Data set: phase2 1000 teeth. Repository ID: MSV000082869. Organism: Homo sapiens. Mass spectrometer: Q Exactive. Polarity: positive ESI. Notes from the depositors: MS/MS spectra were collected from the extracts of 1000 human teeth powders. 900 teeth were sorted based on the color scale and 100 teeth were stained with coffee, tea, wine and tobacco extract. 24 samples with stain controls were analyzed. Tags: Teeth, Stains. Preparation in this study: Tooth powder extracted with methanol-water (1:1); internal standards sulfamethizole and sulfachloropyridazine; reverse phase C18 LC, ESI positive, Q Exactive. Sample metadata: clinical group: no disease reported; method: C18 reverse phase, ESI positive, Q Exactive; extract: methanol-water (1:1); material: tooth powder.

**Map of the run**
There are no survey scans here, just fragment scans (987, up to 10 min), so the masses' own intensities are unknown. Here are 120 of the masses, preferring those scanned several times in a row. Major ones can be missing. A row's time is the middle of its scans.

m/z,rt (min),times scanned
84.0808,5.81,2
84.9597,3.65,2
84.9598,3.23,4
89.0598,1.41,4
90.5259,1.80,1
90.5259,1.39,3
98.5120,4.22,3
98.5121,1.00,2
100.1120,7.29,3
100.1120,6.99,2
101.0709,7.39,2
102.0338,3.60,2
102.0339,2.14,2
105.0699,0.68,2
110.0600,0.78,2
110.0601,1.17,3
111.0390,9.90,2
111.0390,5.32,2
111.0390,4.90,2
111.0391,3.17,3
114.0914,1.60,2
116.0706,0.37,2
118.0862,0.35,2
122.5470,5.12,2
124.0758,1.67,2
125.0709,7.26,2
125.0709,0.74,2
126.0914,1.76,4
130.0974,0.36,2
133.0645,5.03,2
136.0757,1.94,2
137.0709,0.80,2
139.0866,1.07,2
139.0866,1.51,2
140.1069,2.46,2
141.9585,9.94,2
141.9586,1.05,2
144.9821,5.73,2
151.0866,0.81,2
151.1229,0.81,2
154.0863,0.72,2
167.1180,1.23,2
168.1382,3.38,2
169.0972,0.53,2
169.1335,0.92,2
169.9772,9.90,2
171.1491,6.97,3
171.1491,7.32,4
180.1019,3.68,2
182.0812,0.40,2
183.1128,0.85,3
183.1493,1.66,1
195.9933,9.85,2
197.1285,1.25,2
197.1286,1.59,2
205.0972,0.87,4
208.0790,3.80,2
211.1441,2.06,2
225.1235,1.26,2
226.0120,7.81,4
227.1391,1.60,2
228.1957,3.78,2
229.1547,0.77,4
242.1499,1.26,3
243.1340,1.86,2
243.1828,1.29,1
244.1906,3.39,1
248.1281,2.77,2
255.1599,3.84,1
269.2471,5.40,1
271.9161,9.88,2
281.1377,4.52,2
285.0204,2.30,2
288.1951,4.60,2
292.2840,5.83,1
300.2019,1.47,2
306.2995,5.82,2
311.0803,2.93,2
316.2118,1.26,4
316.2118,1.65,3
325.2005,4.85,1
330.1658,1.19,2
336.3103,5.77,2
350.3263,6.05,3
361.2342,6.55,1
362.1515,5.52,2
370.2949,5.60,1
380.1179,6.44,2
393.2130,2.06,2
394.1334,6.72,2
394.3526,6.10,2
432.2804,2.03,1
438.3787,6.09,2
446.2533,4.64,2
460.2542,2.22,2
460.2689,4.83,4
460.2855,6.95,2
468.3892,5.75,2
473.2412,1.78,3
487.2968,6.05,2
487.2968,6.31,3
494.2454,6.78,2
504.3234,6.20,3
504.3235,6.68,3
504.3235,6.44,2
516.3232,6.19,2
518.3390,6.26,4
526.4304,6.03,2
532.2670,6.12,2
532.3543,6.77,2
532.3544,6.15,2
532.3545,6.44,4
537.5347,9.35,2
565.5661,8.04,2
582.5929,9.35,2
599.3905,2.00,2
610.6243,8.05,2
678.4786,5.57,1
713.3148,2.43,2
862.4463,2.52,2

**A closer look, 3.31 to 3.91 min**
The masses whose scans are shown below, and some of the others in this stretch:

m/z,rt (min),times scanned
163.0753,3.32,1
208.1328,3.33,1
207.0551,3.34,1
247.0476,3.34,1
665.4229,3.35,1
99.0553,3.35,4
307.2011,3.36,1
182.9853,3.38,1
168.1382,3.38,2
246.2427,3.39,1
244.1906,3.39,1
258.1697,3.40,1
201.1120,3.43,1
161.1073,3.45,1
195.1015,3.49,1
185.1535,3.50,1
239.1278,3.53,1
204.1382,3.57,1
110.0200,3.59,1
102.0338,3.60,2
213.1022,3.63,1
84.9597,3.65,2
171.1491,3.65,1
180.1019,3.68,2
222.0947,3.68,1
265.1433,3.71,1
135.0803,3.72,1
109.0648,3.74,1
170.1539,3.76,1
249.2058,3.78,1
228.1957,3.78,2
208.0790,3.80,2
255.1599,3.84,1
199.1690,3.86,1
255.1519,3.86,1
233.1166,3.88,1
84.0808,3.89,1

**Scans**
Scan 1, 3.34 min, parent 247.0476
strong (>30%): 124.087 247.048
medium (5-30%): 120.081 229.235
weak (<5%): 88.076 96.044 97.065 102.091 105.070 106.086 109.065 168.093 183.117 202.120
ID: Ion formula C13H8N2NaO2+; adduct and structure open. This ion alone may not settle the call.

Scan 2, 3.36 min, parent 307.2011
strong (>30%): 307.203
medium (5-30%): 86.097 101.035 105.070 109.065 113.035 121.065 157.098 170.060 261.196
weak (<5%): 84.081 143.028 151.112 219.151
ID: C17H27N2O3+; most likely C17H26N2O3 as [M+H]+. No structure assigned. Estimated probability 0.90.
Peak assignments:
- 84.081 C5H10N+
- 86.097 C5H12N+
- 101.035 C3H5N2O2+
- 105.070 C8H9+
- 109.065 C7H9O+
- 113.035 C4H5N2O2+
- 121.065 C8H9O+
- 151.112 C10H15O+
- 261.196 C16H25N2O+ loss of CH2O2
- 307.203 C17H27N2O3+ precursor

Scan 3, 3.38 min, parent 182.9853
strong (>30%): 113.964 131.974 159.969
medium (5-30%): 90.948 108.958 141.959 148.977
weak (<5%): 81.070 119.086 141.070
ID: Likely inorganic or metal-containing ion. Estimated probability 0.80.

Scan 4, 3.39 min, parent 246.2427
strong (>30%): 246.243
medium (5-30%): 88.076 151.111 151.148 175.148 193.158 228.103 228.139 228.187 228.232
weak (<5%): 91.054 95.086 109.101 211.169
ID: Ion formula C14H32NO2+; adduct and structure open.

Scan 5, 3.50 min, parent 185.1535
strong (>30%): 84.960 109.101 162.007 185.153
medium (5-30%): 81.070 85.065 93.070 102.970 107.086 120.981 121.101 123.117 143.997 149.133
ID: C11H21O2+; most likely C11H20O2 as [M+H]+. No structure assigned.

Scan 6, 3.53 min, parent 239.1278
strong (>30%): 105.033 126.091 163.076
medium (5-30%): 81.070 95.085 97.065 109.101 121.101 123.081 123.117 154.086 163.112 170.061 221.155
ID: Fragments with one fitting formula: 163.112 C11H15O+, 123.117 C9H15+, 123.081 C8H11O+, 121.101 C9H13+, 109.101 C8H13+, 97.065 C6H9O+, 95.085 C7H11+, 81.070 C6H9+.

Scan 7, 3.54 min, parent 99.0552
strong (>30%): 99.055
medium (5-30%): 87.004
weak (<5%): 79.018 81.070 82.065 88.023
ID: Ion formula C4H7N2O+; adduct and structure open. A better scan would help confirm this.

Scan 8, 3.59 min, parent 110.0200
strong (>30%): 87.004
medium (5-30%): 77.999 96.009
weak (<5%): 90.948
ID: Likely inorganic or metal-containing ion. A better scan would help confirm this. Estimated probability 0.90.

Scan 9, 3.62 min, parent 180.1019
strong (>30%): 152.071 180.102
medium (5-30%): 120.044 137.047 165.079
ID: [M+H]+ of C10H13NO2; best candidate, uncertain: ethyl 4-(methylamino)benzoate, CCOC(=O)c1ccc(NC)cc1. Estimated probability 0.54.
Chance of each structure for C10H13NO2 [M+H]+:
- 0.54 ethyl 4-(methylamino)benzoate, CCOC(=O)c1ccc(NC)cc1
- 0.46 something else
Peak assignments:
- 120.044 C7H6NO+ loss of C3H8O
- 137.047 C7H7NO2+•
- 152.071 C8H10NO2+ loss of C2H4
- 165.079 C9H11NO2+•
- 180.102 C10H14NO2+ precursor

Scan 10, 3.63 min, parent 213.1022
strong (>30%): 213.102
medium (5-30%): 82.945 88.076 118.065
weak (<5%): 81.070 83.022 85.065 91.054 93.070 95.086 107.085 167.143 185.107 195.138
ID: C13H13N2O+; most likely C13H12N2O as [M+H]+. No structure assigned.

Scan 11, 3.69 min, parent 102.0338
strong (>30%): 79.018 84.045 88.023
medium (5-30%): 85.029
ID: Ion formula C7H4N+; adduct and structure open. This ion alone may not settle the call. Some main peaks are unassigned, so the spectrum may be mixed.

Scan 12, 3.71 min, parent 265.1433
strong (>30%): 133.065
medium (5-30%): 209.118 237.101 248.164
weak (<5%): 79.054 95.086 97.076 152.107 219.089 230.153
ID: C15H21O4+; most likely C15H20O4 as [M+H]+. No structure assigned. Estimated probability 0.89. Likely class: Benzene and substituted derivatives.
Peak assignments:
- 79.054 C6H7+
- 95.086 C7H11+
- 133.065 C9H9O+
- 209.118 C12H17O3+ loss of C3H4O

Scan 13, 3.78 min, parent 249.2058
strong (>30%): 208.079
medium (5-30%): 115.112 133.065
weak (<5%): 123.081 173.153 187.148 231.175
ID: Ion formula probably C13H29O4+. A better scan would help confirm this. Some main peaks are unassigned, so the spectrum may be mixed.

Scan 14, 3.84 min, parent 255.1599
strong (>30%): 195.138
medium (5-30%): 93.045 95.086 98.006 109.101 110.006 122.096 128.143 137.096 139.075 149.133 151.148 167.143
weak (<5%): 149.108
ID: Precursor loses C2H4O2 to 195.138, C6H10O4 to 109.101. Fragments with one fitting formula: 167.143 C11H19O+, 151.148 C11H19+, 149.133 C11H17+, 137.096 C9H13O+, 122.096 C8H12N+, 109.101 C8H13+, 95.086 C7H11+, 93.045 C5H5N2+. Formula candidates: C14H23O4+ 0.11.

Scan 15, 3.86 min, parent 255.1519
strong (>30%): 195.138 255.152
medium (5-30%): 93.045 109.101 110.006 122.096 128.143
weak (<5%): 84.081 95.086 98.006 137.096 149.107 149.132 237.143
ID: Fragments with one fitting formula: 149.132 C11H17+, 149.107 C9H13N2+, 137.096 C9H13O+, 128.143 C8H18N+, 122.096 C8H12N+, 109.101 C8H13+, 95.086 C7H11+, 93.045 C5H5N2+, 84.081 C5H10N+.

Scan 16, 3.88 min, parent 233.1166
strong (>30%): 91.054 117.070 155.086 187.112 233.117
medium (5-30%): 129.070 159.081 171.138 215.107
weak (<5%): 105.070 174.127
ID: [M+H]+, C14H16O3, COC1=CC(=O)OC(CCc2ccccc2)C1, Dihydrokavain [level 2].
Peak assignments:
- 91.054 C7H7+ benzyl/tropylium
- 105.070 C8H9+ (*CCc1ccccc1)
- 117.070 C9H9+
- 129.070 C10H9+
- 155.086 C12H11+ loss of C2H6O3
- 159.081 C11H11O+ loss of C3H6O2
- 187.112 C13H15O+ loss of CH2O2
- 215.107 C14H15O2+ loss of H2O
- 233.117 C14H17O3+ precursor

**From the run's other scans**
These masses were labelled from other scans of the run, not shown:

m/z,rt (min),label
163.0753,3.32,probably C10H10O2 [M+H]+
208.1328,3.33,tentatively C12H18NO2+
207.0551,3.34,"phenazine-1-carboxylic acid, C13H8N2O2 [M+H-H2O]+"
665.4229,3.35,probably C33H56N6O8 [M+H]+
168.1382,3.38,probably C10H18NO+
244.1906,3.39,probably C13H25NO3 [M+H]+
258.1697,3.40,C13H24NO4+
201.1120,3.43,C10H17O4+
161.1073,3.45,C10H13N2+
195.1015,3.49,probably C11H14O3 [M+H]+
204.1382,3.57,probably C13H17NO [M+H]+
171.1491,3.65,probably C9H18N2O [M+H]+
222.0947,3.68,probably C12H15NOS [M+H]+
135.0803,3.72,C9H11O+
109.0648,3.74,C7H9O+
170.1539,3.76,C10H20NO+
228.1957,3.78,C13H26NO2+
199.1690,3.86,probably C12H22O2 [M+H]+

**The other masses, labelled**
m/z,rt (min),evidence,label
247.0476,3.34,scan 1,probably C13H8N2NaO2+
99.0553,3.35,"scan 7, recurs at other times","probably C4H7N2O+ (perhaps background, or a peak's tail)"
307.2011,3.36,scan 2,probably C17H26N2O3 [M+H]+
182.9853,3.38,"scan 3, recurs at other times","probably an inorganic or metal-containing ion (perhaps background, or a peak's tail)"
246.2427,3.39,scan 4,probably C14H32NO2+
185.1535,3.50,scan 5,probably C11H20O2 [M+H]+
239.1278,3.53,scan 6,unknown
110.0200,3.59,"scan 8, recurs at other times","probably an inorganic or metal-containing ion (perhaps background, or a peak's tail)"
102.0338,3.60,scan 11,probably C7H4N+ (the spectrum may be mixed)
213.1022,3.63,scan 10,probably C13H12N2O [M+H]+
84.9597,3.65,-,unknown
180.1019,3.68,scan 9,"tentatively ethyl 4-(methylamino)benzoate, C10H13NO2 [M+H]+"
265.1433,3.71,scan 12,probably C15H20O4 [M+H]+
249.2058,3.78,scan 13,tentatively C13H29O4+ (the spectrum may be mixed)
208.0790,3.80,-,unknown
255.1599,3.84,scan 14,unknown
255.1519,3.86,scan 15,unknown
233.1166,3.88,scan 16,"putatively Dihydrokavain, C14H16O3 [M+H]+"
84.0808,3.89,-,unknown